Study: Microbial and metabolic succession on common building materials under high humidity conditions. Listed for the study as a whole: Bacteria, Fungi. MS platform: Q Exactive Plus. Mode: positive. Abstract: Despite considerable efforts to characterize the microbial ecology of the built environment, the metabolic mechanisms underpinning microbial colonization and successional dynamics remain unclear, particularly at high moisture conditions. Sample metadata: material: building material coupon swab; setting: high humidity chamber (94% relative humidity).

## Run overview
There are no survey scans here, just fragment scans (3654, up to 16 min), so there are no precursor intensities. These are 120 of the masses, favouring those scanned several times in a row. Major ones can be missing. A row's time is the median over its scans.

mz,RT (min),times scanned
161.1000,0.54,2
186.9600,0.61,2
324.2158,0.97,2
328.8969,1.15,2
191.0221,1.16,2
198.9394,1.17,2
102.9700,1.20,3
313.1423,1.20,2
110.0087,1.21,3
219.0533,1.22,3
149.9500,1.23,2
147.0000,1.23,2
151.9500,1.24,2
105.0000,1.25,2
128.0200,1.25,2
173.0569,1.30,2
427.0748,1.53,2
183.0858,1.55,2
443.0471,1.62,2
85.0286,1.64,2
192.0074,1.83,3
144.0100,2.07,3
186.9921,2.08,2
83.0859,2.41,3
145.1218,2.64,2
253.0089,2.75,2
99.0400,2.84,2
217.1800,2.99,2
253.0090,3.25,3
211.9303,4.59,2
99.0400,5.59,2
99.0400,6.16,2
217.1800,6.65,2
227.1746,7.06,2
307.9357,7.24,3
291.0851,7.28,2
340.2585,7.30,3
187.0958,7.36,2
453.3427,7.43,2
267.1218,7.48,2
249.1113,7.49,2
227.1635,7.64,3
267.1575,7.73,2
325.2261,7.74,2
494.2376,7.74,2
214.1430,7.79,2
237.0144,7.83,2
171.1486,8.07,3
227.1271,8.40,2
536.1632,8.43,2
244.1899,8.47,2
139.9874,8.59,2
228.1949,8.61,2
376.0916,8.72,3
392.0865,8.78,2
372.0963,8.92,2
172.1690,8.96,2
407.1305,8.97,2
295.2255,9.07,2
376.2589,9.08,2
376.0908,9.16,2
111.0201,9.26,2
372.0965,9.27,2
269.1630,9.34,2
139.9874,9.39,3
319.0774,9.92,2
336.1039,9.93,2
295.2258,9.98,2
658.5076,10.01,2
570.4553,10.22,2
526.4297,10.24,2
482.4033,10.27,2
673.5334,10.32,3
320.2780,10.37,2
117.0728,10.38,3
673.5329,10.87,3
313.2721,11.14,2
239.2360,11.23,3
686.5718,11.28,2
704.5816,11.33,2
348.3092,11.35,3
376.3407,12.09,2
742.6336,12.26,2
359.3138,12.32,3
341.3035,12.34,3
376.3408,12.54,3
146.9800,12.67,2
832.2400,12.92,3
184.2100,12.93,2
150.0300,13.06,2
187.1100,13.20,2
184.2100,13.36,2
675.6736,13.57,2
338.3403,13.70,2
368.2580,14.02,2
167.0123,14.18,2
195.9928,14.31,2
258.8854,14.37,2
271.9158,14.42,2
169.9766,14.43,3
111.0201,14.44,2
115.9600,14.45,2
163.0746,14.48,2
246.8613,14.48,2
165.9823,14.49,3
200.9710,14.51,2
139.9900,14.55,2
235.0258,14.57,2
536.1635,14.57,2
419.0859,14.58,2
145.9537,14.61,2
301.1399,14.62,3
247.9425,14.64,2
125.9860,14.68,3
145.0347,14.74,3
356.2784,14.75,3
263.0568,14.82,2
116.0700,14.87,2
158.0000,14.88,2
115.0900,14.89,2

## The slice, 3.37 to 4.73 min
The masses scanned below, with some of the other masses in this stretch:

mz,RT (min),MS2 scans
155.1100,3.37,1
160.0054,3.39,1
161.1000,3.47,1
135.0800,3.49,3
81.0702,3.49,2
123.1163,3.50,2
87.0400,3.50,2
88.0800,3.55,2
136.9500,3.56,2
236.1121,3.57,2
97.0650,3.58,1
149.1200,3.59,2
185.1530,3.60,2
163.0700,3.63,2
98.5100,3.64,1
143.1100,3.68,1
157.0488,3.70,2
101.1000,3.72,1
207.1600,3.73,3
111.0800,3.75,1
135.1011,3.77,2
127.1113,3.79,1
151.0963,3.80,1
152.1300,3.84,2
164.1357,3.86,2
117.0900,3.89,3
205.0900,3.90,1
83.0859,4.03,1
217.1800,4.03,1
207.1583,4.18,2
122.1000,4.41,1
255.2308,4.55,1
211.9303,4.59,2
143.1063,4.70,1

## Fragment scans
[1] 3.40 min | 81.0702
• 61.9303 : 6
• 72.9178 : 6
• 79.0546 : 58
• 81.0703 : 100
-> Composition C6H9+; not identified further. This scan alone may not settle the call.

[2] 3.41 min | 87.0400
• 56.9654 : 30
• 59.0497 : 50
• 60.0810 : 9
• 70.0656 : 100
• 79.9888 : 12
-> No confident formula. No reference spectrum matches.

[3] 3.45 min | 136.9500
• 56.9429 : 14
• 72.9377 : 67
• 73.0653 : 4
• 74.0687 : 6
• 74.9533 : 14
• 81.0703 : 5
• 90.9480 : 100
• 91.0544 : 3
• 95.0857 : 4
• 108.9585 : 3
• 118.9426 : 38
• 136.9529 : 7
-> Reads as inorganic or metal-containing ion.

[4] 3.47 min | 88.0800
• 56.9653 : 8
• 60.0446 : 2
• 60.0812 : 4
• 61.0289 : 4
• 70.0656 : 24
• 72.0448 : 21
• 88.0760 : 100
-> No confident formula. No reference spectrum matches.

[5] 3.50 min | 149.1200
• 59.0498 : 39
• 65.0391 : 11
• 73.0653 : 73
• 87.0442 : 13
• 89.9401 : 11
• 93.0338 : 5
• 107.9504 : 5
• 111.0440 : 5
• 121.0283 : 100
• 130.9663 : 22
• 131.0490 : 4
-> No confident formula. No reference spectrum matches.

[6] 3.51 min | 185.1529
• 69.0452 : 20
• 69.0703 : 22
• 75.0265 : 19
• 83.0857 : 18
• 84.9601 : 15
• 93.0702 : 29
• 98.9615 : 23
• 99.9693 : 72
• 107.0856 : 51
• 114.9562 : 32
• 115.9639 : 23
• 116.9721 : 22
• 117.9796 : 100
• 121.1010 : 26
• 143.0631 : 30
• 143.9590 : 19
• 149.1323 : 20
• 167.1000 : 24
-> Ion C11H21O2+, likely [M+H]+ of C11H20O2; structure open. Much of the strong signal is not assigned to this ion.

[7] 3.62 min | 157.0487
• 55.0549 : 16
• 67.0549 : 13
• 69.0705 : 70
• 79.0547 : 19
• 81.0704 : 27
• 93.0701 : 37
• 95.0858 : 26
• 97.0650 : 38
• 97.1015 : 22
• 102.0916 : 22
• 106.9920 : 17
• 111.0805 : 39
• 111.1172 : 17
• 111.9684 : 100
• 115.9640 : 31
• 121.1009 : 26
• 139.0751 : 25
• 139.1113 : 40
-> Composition C7H9O4+; not identified further. This scan alone may not settle the call. Much of the strong signal is not assigned to this ion.

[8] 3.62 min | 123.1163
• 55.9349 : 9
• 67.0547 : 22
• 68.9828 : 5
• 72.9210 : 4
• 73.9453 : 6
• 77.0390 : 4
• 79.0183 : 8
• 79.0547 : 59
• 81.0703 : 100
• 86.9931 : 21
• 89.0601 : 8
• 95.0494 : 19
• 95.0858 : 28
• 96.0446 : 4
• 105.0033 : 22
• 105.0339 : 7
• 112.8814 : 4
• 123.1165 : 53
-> Ion formula probably C9H15+. This spectrum alone may not be enough to confirm it.
Peak assignments:
- 123.1165 = C9H15+ (precursor)
- 95.0858 = C7H11+
- 81.0703 = C6H9+
- 79.0547 = C6H7+
- 67.0547 = C5H7+

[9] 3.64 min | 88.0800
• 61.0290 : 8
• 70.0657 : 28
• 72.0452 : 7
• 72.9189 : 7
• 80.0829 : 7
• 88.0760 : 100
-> No confident formula. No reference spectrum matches.

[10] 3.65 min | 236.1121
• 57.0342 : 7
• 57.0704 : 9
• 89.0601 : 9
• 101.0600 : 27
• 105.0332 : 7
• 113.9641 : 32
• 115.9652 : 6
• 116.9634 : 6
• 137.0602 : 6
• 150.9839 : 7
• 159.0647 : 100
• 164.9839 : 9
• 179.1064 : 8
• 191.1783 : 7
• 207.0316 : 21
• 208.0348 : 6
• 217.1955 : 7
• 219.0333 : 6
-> Tentatively triacetin, CC(=O)OCC(COC(C)=O)OC(C)=O (C9H14O6, [M+NH4]+).
Peak assignments:
- 159.0647 = C7H11O4+
- 137.0602 = C8H9O2+
- 105.0332 = C7H5O+
- 101.0600 = C5H9O2+
- 89.0601 = C4H9O2+
- 57.0704 = C4H9+
- 57.0342 = C3H5O+
Possible structures for C9H14O6 [M+NH4]+ (probability):
- 0.56 triacetin, CC(=O)OCC(COC(C)=O)OC(C)=O
- 0.08 1,1-diacetyloxypropan-2-yl acetate, CC(=O)OC(C)C(OC(C)=O)OC(C)=O
- 0.36 none of these

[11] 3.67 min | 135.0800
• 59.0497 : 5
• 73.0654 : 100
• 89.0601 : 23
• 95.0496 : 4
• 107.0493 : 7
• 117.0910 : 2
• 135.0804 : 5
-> Composition C9H11O+; not identified further.

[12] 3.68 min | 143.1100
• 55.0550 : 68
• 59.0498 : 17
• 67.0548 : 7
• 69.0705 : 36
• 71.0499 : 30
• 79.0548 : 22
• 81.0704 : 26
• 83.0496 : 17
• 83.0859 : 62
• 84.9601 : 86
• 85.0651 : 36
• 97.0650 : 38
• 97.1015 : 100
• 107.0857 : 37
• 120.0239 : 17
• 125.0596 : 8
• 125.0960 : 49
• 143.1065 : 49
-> No confident formula. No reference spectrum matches.

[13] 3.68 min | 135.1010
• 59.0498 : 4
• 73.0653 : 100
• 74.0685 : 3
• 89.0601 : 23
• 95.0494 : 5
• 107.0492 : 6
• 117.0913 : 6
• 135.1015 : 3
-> Likely 2-(2-Ethoxyethoxy)ethanol, CCOCCOCCO (C6H14O3, [M+H]+). Likely class: Organooxygen compounds.
Peak assignments:
- 135.1015 = C6H15O3+ (precursor)
- 117.0913 = C6H13O2+
- 89.0601 = C4H9O2+
- 73.0653 = C4H9O+ (piece *CCOCC)
- 59.0498 = C3H7O+
Possible structures for C6H14O3 [M+H]+ (probability):
- 0.80 2-(2-Ethoxyethoxy)ethanol, CCOCCOCCO
- 0.20 none of these

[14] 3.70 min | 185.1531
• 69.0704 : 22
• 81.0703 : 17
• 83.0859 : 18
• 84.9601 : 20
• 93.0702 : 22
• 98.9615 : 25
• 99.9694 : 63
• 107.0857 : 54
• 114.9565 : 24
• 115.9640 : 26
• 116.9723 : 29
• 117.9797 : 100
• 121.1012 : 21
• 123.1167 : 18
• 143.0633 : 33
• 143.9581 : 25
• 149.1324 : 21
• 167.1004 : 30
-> Ion C11H21O2+, likely [M+H]+ of C11H20O2; structure open. Much of the strong signal is not assigned to this ion.

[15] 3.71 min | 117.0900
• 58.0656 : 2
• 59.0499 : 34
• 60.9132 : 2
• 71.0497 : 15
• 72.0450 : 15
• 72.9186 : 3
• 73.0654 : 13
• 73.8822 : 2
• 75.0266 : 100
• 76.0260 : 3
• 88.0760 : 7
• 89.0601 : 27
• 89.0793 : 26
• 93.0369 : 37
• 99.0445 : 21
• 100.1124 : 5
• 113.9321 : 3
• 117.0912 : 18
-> Ion C6H13O2+, likely [M+H]+ of C6H12O2; structure open. Much of the strong signal is not assigned to this ion.

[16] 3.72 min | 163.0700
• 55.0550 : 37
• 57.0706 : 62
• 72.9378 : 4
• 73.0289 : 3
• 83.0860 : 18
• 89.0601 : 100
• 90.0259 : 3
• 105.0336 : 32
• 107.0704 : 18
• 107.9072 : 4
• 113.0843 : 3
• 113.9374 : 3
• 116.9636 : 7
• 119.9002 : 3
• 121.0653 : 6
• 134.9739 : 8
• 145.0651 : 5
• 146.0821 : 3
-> Low-mass fragments fit 107.0704 C4H11O3+, 89.0601 C4H9O2+. Commonly read as 89.0601 (polyethylene glycol unit), though other structures fit. Tentative formulas, best first: C5H11N2O4+ 0.34. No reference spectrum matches.

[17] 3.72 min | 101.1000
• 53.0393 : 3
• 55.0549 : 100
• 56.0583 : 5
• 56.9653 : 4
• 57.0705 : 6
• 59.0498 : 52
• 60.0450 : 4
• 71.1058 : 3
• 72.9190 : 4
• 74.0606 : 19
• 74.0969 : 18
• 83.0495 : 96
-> No confident formula. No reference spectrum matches.

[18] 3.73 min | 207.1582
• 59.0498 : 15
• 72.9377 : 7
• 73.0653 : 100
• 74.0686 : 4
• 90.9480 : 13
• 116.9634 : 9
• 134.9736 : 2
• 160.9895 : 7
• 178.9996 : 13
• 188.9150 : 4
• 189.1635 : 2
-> Ion C10H23O4+, likely [M+H]+ of C10H22O4; structure open. Likely class: Organooxygen compounds. This scan alone may not settle the call.
Peak assignments:
- 73.0653 = C4H9O+
- 59.0498 = C3H7O+
Possible structures for C10H22O4 [M+H]+ (probability):
- 0.34 COCC(C)OCC(C)OCC(C)O
- 0.07 2-[2-(2-methoxypropoxy)propoxy]propan-1-ol, COC(C)COC(C)COC(C)CO
- 0.03 1-[2-(2-methoxypropoxy)propoxy]propan-2-ol, COC(C)COC(C)COCC(C)O
- 0.56 none of these

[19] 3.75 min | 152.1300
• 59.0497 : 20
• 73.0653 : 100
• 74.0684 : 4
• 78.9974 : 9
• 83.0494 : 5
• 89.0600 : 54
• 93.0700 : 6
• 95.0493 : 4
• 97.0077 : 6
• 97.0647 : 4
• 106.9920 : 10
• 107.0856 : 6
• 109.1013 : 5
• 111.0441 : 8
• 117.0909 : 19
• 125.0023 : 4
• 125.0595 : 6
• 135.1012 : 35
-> Low-mass fragments fit 107.0856 C8H11+, 93.0700 C7H9+. No confident formula. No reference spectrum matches.

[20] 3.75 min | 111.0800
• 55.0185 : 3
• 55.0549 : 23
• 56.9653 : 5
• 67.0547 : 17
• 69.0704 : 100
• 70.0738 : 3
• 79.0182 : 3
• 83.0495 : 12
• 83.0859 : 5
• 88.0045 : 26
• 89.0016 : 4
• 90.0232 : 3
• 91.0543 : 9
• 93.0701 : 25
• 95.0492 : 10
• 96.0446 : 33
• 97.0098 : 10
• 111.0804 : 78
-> Ion C7H11O+, likely [M+H]+ of C7H10O; structure open. Likely class: Organooxygen compounds.
Peak assignments:
- 111.0804 = C7H11O+ (precursor)
- 95.0492 = C6H7O+
- 93.0701 = C7H9+
- 83.0859 = C6H11+
- 83.0495 = C5H7O+
- 69.0704 = C5H9+
- 67.0547 = C5H7+
- 55.0549 = C4H7+
Possible structures for C7H10O [M+H]+ (probability):
- 0.12 hepta-3,5-dien-2-one, CC=CC=CC(C)=O
- 0.06 4-methylhexa-3,5-dien-2-one, C=CC(C)=CC(C)=O
- 0.82 none of these

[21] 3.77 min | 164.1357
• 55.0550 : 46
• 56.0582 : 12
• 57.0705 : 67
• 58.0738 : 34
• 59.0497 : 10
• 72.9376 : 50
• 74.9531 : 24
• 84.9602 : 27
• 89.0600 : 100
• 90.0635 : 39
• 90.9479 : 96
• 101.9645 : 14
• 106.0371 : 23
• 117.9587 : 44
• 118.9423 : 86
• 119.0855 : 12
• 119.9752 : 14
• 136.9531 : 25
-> No confident formula. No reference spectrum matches.

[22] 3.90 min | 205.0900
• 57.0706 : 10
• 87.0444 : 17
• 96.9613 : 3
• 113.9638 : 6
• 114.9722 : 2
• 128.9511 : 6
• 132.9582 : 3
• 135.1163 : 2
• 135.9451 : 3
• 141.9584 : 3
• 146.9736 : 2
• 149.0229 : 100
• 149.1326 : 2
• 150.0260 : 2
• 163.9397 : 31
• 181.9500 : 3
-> Low-mass fragments fit 87.0444 C4H7O2+, 57.0706 C4H9+. No confident formula. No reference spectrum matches.

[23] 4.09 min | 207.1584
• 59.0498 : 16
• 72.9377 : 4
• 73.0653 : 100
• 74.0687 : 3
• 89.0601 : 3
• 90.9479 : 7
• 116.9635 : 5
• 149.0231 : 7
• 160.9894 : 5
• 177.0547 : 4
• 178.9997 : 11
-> Ion C10H23O4+, likely [M+H]+ of C10H22O4; structure open. Likely class: Organooxygen compounds. This scan alone may not settle the call.
Peak assignments:
- 73.0653 = C4H9O+
- 59.0498 = C3H7O+
Possible structures for C10H22O4 [M+H]+ (probability):
- 0.38 COCC(C)OCC(C)OCC(C)O
- 0.07 2-[2-(2-methoxypropoxy)propoxy]propan-1-ol, COC(C)COC(C)COC(C)CO
- 0.03 1-[2-(2-methoxypropoxy)propoxy]propan-2-ol, COC(C)COC(C)COCC(C)O
- 0.03 1-[2-(1-methoxypropan-2-yloxy)propoxy]propan-2-ol, COCC(C)OC(C)COCC(C)O
- 0.03 1-[1-(2-methoxypropoxy)propan-2-yloxy]propan-2-ol, COC(C)COCC(C)OCC(C)O
- 0.46 none of these

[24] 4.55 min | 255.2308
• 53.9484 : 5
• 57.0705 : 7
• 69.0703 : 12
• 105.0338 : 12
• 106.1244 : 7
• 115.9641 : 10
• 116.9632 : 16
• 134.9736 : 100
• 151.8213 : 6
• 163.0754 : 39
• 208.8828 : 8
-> Low-mass fragments fit 69.0703 C5H9+, 57.0705 C4H9+. No confident formula. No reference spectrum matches.

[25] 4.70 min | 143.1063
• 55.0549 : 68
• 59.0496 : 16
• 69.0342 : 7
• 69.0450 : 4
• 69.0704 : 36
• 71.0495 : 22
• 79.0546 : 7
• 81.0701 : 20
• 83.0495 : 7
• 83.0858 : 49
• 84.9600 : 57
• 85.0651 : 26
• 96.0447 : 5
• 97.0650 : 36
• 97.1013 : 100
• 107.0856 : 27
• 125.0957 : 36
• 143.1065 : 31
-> Ion C8H15O2+, likely [M+H]+ of C8H14O2; structure open.
Peak assignments:
- 143.1065 = C8H15O2+ (precursor)
- 125.0957 = C8H13O+
- 107.0856 = C8H11+
- 97.1013 = C7H13+
- 97.0650 = C6H9O+
- 85.0651 = C5H9O+
- 83.0858 = C6H11+
- 83.0495 = C5H7O+
- 81.0701 = C6H9+
- 79.0546 = C6H7+
- 71.0495 = C4H7O+
- 69.0704 = C5H9+
- 69.0342 = C4H5O+
- 59.0496 = C3H7O+
- 55.0549 = C4H7+

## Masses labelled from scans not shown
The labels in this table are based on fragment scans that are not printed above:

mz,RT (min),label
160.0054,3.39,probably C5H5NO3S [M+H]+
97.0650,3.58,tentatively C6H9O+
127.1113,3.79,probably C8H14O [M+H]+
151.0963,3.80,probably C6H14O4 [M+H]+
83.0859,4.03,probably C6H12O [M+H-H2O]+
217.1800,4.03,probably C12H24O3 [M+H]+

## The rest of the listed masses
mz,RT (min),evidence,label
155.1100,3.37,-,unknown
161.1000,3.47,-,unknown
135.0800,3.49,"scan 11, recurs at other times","probably C9H11O+ (perhaps background, or a peak's tail)"
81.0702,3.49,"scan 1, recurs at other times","probably C6H9+ (perhaps background, or a peak's tail)"
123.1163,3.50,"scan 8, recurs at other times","tentatively C9H15+ (perhaps background, or a peak's tail)"
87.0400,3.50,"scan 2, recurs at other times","unknown (perhaps background, or a peak's tail)"
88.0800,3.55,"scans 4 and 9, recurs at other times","unknown (perhaps background, or a peak's tail)"
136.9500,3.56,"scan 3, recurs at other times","probably an inorganic or metal-containing ion (perhaps background, or a peak's tail)"
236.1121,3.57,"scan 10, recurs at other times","tentatively triacetin, C9H14O6 [M+NH4]+ (perhaps background, or a peak's tail)"
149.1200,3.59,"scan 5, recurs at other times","unknown (perhaps background, or a peak's tail)"
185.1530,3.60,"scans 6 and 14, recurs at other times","probably C11H20O2 [M+H]+ (the spectrum may be mixed) (perhaps background, or a peak's tail)"
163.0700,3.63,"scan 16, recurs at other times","unknown (perhaps background, or a peak's tail)"
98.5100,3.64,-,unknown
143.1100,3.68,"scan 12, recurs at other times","unknown (perhaps background, or a peak's tail)"
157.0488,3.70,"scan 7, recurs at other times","probably C7H9O4+ (the spectrum may be mixed) (perhaps background, or a peak's tail)"
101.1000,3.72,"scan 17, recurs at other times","unknown (perhaps background, or a peak's tail)"
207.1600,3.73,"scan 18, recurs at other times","probably C10H22O4 [M+H]+ (perhaps background, or a peak's tail)"
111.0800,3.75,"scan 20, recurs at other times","probably C7H10O [M+H]+ (perhaps background, or a peak's tail)"
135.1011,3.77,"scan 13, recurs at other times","likely 2-(2-Ethoxyethoxy)ethanol, C6H14O3 [M+H]+, usually a lab contaminant (perhaps background, or a peak's tail)"
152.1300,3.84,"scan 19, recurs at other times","unknown (perhaps background, or a peak's tail)"
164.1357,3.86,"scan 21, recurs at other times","unknown (perhaps background, or a peak's tail)"
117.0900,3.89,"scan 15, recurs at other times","probably C6H12O2 [M+H]+ (the spectrum may be mixed) (perhaps background, or a peak's tail)"
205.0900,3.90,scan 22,unknown
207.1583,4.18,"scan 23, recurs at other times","probably C10H22O4 [M+H]+ (perhaps background, or a peak's tail)"
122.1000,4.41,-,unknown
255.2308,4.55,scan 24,unknown
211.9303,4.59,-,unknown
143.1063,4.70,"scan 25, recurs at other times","probably C8H14O2 [M+H]+ (perhaps background, or a peak's tail)"